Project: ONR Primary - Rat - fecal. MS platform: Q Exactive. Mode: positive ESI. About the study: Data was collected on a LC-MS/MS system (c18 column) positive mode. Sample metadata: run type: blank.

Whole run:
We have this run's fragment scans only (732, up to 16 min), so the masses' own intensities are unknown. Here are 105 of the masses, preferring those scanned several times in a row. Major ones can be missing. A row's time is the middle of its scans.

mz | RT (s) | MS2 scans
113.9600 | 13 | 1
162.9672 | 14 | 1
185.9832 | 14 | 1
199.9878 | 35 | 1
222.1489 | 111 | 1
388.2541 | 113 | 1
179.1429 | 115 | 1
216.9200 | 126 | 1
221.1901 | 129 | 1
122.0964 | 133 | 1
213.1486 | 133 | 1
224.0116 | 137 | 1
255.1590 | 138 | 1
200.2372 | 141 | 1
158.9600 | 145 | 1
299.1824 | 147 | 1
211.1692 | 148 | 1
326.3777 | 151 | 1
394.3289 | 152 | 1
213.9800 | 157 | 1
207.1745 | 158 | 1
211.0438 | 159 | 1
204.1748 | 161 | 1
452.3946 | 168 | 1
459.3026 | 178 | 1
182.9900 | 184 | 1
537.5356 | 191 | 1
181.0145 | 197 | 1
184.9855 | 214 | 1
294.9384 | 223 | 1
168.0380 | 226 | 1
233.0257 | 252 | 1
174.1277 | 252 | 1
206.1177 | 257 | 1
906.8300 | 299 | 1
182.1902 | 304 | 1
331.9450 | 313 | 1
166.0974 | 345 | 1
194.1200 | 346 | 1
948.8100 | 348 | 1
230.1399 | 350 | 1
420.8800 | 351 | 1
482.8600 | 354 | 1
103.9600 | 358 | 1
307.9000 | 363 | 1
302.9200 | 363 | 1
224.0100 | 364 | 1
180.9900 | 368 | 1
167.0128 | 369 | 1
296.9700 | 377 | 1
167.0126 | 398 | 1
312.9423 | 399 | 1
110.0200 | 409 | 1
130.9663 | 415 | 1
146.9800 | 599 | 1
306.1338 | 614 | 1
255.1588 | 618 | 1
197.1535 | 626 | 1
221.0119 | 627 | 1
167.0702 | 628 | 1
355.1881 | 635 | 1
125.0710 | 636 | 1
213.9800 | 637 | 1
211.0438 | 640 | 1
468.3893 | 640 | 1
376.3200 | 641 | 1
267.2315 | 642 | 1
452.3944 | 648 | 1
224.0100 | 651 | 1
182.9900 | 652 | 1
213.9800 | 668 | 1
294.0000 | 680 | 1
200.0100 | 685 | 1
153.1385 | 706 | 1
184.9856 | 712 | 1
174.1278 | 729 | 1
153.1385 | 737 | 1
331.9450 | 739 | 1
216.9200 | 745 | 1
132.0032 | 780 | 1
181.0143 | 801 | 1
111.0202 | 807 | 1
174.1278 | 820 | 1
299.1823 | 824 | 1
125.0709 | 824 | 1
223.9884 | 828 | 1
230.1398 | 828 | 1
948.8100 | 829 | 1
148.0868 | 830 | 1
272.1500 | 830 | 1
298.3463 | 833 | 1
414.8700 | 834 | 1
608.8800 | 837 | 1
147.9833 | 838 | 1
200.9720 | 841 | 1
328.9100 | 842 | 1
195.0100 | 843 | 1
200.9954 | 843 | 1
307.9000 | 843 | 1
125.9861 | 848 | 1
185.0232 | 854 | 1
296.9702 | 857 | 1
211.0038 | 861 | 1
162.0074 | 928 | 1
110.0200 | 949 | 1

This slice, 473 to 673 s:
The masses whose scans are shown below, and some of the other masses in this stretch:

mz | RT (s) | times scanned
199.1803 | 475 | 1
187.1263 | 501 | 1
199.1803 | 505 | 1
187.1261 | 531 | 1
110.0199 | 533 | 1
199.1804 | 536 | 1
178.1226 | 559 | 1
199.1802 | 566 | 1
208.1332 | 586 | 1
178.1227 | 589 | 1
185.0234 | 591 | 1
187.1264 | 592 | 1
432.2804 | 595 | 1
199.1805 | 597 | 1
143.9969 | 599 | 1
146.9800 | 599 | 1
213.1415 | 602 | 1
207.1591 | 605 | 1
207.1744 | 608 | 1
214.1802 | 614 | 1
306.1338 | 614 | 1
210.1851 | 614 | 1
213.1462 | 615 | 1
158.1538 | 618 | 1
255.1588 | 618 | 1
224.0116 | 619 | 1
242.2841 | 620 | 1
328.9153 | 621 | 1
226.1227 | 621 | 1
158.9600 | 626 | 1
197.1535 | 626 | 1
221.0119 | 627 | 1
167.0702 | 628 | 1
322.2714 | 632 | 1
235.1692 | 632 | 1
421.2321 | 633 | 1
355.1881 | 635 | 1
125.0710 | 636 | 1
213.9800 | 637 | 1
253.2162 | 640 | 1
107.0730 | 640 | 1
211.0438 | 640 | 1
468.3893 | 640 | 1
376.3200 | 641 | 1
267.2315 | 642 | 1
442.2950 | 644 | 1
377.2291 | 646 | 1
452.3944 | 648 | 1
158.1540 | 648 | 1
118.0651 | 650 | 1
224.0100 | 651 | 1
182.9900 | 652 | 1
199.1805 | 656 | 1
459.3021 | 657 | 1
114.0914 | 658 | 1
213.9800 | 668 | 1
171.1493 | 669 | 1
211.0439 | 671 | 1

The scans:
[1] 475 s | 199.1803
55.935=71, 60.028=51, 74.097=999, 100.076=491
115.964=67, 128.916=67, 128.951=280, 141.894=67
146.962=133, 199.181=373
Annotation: Ion C11H23N2O+, likely [M+H]+ of C11H22N2O; structure open. Estimated probability 0.97. Likely class: Organic carbonic acids and derivatives.
Structure candidates for C11H22N2O [M+H]+, most likely first:
- 3-cyclohexyl-1,1-diethylurea, CCN(CC)C(=O)NC1CCCCC1 (10%)
- other (90%)
Peaks:
- m/z 74.097 C4H12N+
- m/z 100.076 C5H10NO+ (loss of C6H13N)
- m/z 199.181 precursor

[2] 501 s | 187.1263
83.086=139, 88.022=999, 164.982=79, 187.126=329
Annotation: Ion C9H19N2S+, likely [M+H]+ of C9H18N2S; structure open. Estimated probability 0.90.
Peaks:
- m/z 83.086 C6H11+
- m/z 88.022 C3H6NS+ (loss of C6H13N)
- m/z 187.126 precursor

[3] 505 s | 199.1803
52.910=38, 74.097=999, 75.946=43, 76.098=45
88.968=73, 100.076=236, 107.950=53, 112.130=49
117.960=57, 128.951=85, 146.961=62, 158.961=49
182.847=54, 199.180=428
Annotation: Ion C11H23N2O+, likely [M+H]+ of C11H22N2O; structure open. Estimated probability 0.96. Likely class: Organic carbonic acids and derivatives.
Structure candidates for C11H22N2O [M+H]+, most likely first:
- 3-cyclohexyl-1,1-diethylurea, CCN(CC)C(=O)NC1CCCCC1 (10%)
- other (90%)
Peaks:
- m/z 74.097 C4H12N+
- m/z 100.076 C5H10NO+ (loss of C6H13N)
- m/z 199.180 precursor

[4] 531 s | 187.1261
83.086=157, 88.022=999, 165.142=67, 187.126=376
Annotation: Ion C9H19N2S+, likely [M+H]+ of C9H18N2S; structure open. Estimated probability 0.90.
Peaks:
- m/z 83.086 C6H11+
- m/z 88.022 C3H6NS+ (loss of C6H13N)
- m/z 187.126 precursor

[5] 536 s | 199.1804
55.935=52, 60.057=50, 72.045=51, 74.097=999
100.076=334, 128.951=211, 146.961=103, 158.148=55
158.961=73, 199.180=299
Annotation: Ion C11H23N2O+, likely [M+H]+ of C11H22N2O; structure open. Estimated probability 0.92. Likely class: Organic carbonic acids and derivatives.
Structure candidates for C11H22N2O [M+H]+, most likely first:
- 3-cyclohexyl-1,1-diethylurea, CCN(CC)C(=O)NC1CCCCC1 (20%)
- other (80%)
Peaks:
- m/z 72.045 C3H6NO+
- m/z 74.097 C4H12N+
- m/z 100.076 C5H10NO+ (loss of C6H13N)
- m/z 199.180 precursor

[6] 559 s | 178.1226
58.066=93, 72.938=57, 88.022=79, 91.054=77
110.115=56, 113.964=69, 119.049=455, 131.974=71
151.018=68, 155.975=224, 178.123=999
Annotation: Composition C11H16NO+; not identified further. Estimated probability 0.99.
Peaks:
- m/z 58.066 C3H8N+
- m/z 91.054 C7H7+ (loss of C4H9NO)
- m/z 119.049 C8H7O+ (loss of C3H9N)
- m/z 178.123 precursor

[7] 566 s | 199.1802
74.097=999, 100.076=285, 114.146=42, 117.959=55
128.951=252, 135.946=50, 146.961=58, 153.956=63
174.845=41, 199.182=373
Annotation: Ion C11H23N2O+, likely [M+H]+ of C11H22N2O; structure open. Estimated probability 0.98. Likely class: Organic carbonic acids and derivatives.
Structure candidates for C11H22N2O [M+H]+, most likely first:
- 3-cyclohexyl-1,1-diethylurea, CCN(CC)C(=O)NC1CCCCC1 (10%)
- other (90%)
Peaks:
- m/z 74.097 C4H12N+
- m/z 100.076 C5H10NO+ (loss of C6H13N)
- m/z 199.182 precursor

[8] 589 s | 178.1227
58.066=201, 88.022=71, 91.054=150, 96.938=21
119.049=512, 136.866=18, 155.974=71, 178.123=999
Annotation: Composition C11H16NO+; not identified further. Estimated probability 1.00.
Structure candidates for C11H16NO [M]+, most likely first:
- (3-formylphenyl)methyl-trimethylazanium, C[N+](C)(C)Cc1cccc(C=O)c1 (18%)
- (2-formylphenyl)methyl-trimethylazanium, C[N+](C)(C)Cc1ccccc1C=O (18%)
- trimethyl(phenacyl)azanium, C[N+](C)(C)CC(=O)c1ccccc1 (16%)
- (4-formylphenyl)methyl-trimethylazanium, C[N+](C)(C)Cc1ccc(C=O)cc1 (4%)
- other (44%)
Peaks:
- m/z 58.066 C3H8N+
- m/z 91.054 C7H7+ (loss of C4H9NO)
- m/z 119.049 C8H7O+ (loss of C3H9N)
- m/z 178.123 precursor

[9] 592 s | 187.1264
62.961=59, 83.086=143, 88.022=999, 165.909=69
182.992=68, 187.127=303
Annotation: Ion C9H19N2S+, likely [M+H]+ of C9H18N2S; structure open. Estimated probability 0.90.
Peaks:
- m/z 83.086 C6H11+
- m/z 88.022 C3H6NS+ (loss of C6H13N)
- m/z 187.127 precursor

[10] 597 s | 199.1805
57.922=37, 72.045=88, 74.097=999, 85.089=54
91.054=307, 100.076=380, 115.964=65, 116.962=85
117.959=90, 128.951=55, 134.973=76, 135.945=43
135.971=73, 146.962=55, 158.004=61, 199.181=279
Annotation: Ion C11H23N2O+, likely [M+H]+ of C11H22N2O; structure open. Estimated probability 0.91. Likely class: Organic carbonic acids and derivatives.
Structure candidates for C11H22N2O [M+H]+, most likely first:
- 3-cyclohexyl-1,1-diethylurea, CCN(CC)C(=O)NC1CCCCC1 (21%)
- other (79%)
Peaks:
- m/z 72.045 C3H6NO+
- m/z 74.097 C4H12N+
- m/z 91.054 C7H7+
- m/z 100.076 C5H10NO+ (loss of C6H13N)
- m/z 199.181 precursor

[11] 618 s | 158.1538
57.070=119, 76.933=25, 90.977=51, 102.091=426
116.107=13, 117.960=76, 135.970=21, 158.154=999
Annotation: Ion C9H20NO+, likely [M+H]+ of C9H19NO; structure open. Estimated probability 0.96.
Peaks:
- m/z 57.070 C4H9+
- m/z 102.091 C5H12NO+ (loss of C4H8)
- m/z 158.154 precursor

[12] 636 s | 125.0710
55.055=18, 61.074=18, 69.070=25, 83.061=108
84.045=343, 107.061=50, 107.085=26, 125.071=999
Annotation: Composition C6H9N2O+; not identified further. Estimated probability 1.00.
Peaks:
- m/z 55.055 C4H7+ (loss of C2H2N2O)
- m/z 69.070 C5H9+ (loss of CN2O)
- m/z 83.061 C4H7N2+ (loss of C2H2O)
- m/z 84.045 C4H6NO+ (loss of C2H3N)
- m/z 107.061 C6H7N2+ (loss of H2O)
- m/z 125.071 precursor

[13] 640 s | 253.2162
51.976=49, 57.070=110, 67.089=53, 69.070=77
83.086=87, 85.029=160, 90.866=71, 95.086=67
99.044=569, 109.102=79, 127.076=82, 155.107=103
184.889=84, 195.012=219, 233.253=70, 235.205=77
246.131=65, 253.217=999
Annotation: Composition C16H29O2+; not identified further. Estimated probability 1.00.
Peaks:
- m/z 57.070 C4H9+
- m/z 69.070 C5H9+
- m/z 83.086 C6H11+
- m/z 85.029 C4H5O2+
- m/z 95.086 C7H11+
- m/z 99.044 C5H7O2+
- m/z 109.102 C8H13+
- m/z 127.076 C7H11O2+
- m/z 155.107 C9H15O2+ (loss of C7H14)
- m/z 235.205 C16H27O+ (loss of H2O)
- m/z 253.217 precursor

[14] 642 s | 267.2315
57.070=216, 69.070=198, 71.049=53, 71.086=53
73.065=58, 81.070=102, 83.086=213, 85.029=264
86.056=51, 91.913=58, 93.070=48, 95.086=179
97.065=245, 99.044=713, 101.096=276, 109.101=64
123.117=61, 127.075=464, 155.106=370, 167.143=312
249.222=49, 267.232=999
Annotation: Composition C17H31O2+; not identified further. Estimated probability 0.99.
Peaks:
- m/z 57.070 C4H9+
- m/z 69.070 C5H9+
- m/z 71.049 C4H7O+
- m/z 71.086 C5H11+
- m/z 73.065 C4H9O+
- m/z 81.070 C6H9+
- m/z 83.086 C6H11+
- m/z 85.029 C4H5O2+
- m/z 93.070 C7H9+
- m/z 95.086 C7H11+
- m/z 97.065 C6H9O+
- m/z 99.044 C5H7O2+
- m/z 101.096 C6H13O+
- m/z 109.101 C8H13+
- m/z 123.117 C9H15+
- m/z 127.075 C7H11O2+
- m/z 155.106 C9H15O2+
- m/z 167.143 C11H19O+
- m/z 249.222 C17H29O+ (loss of H2O)
- m/z 267.232 precursor

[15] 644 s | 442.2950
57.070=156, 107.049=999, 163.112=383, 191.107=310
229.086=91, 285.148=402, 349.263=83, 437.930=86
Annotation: Ion C27H40NO4+, likely [M+NH4]+ of C27H36O4; structure open. Estimated probability 0.95. Likely class: Benzene and substituted derivatives.
Peaks:
- m/z 57.070 C4H9+
- m/z 107.049 C7H7O+
- m/z 163.112 C11H15O+
- m/z 191.107 C12H15O2+
- m/z 229.086 C14H13O3+
- m/z 285.148 C18H21O3+

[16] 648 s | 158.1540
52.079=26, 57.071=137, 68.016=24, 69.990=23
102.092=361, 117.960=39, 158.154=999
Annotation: Ion C9H20NO+, likely [M+H]+ of C9H19NO; structure open. Estimated probability 0.96.
Peaks:
- m/z 57.071 C4H9+
- m/z 102.092 C5H12NO+ (loss of C4H8)
- m/z 158.154 precursor

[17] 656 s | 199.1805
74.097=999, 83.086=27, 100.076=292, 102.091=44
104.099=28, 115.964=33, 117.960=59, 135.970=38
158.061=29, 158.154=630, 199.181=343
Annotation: Composition C11H23N2O+; not identified further. Estimated probability 0.99.
Peaks:
- m/z 74.097 C4H12N+
- m/z 100.076 C5H10NO+ (loss of C6H13N)
- m/z 102.091 C5H12NO+ (loss of C6H11N)
- m/z 158.154 C9H20NO+ (loss of C2H3N)
- m/z 199.181 precursor

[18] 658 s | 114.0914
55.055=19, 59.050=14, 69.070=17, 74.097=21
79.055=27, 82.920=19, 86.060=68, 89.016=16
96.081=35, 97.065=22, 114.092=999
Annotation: Composition C6H12NO+; not identified further. Estimated probability 1.00.
Peaks:
- m/z 55.055 C4H7+ (loss of C2H5NO)
- m/z 59.050 C3H7O+ (loss of C3H5N)
- m/z 69.070 C5H9+ (loss of CH3NO)
- m/z 79.055 C6H7+ (loss of H2O + NH3)
- m/z 86.060 C4H8NO+ (loss of C2H4)
- m/z 96.081 C6H10N+ (loss of H2O)
- m/z 97.065 C6H9O+ (loss of NH3)
- m/z 114.092 precursor

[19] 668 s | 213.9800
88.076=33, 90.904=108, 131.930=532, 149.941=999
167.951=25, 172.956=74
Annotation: Likely inorganic or metal-containing ion. Estimated probability 0.80.

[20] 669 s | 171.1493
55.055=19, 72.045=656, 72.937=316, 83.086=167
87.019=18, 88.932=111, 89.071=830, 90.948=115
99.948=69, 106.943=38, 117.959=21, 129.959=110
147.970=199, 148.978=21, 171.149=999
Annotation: Ion C9H19N2O+, likely [M+H]+ of C9H18N2O; structure open. Estimated probability 0.97.
Structure candidates for C9H18N2O [M+H]+, most likely first:
- 3-Cyclohexyl-1,1-dimethylurea, CN(C)C(=O)NC1CCCCC1 (29%)
- other (71%)
Peaks:
- m/z 72.045 C3H6NO+ (loss of C6H13N)
- m/z 83.086 C6H11+ (loss of C3H8N2O)
- m/z 89.071 C3H9N2O+ (loss of C6H10)
- m/z 171.149 precursor

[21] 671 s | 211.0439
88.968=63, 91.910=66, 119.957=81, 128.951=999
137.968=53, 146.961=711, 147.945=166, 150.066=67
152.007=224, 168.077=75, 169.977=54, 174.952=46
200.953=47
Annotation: Likely inorganic or metal-containing ion. Estimated probability 0.80.

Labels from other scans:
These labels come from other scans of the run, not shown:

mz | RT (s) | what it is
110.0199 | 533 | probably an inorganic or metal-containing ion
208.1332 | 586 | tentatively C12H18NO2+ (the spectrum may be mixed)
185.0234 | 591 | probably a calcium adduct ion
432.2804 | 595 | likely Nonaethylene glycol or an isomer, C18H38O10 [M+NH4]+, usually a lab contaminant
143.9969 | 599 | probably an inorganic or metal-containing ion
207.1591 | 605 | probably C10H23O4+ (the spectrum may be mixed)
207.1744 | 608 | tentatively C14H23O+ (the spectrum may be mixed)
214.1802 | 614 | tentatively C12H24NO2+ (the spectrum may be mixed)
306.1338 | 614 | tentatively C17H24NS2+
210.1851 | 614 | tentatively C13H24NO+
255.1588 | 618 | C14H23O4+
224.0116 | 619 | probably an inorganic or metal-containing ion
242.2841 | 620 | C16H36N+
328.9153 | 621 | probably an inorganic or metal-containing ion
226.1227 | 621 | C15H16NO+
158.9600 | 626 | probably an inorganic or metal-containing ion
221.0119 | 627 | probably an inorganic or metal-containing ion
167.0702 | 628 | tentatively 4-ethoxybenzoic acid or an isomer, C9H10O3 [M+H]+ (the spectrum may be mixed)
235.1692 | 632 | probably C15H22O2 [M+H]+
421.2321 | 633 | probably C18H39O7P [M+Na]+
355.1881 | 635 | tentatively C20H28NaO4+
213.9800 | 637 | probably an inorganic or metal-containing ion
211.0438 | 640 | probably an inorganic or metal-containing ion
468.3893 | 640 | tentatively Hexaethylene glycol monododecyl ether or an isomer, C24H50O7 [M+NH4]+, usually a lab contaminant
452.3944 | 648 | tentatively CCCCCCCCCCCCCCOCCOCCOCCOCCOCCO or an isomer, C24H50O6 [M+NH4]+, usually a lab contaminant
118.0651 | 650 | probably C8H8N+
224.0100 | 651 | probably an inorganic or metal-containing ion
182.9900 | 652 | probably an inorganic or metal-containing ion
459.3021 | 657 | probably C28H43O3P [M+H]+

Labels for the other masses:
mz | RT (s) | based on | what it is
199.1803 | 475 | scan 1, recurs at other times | probably C11H22N2O [M+H]+ (perhaps background, or a peak's tail)
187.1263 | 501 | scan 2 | probably C9H18N2S [M+H]+
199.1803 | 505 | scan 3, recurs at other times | probably C11H22N2O [M+H]+ (perhaps background, or a peak's tail)
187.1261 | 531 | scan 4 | probably C9H18N2S [M+H]+
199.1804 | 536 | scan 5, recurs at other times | probably C11H22N2O [M+H]+ (perhaps background, or a peak's tail)
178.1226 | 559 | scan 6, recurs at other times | C11H16NO+ (perhaps background, or a peak's tail)
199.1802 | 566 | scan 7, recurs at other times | probably C11H22N2O [M+H]+ (perhaps background, or a peak's tail)
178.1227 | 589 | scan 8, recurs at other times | C11H16NO+ (perhaps background, or a peak's tail)
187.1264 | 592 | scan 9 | probably C9H18N2S [M+H]+
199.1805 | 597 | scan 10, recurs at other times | probably C11H22N2O [M+H]+ (perhaps background, or a peak's tail)
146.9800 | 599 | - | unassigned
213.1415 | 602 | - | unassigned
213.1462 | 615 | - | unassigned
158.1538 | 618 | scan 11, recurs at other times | probably C9H19NO [M+H]+ (perhaps background, or a peak's tail)
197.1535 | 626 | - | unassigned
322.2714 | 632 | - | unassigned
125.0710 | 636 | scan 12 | C6H9N2O+
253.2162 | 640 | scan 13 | C16H29O2+
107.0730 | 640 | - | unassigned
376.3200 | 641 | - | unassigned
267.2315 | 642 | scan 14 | C17H31O2+
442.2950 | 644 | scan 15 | probably C27H36O4 [M+NH4]+
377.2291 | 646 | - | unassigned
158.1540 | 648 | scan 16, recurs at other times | probably C9H19NO [M+H]+ (perhaps background, or a peak's tail)
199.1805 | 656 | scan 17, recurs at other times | C11H23N2O+ (perhaps background, or a peak's tail)
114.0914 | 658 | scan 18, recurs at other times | C6H12NO+ (perhaps background, or a peak's tail)
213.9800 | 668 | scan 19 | probably an inorganic or metal-containing ion
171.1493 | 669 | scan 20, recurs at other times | probably C9H18N2O [M+H]+ (perhaps background, or a peak's tail)
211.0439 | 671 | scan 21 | probably an inorganic or metal-containing ion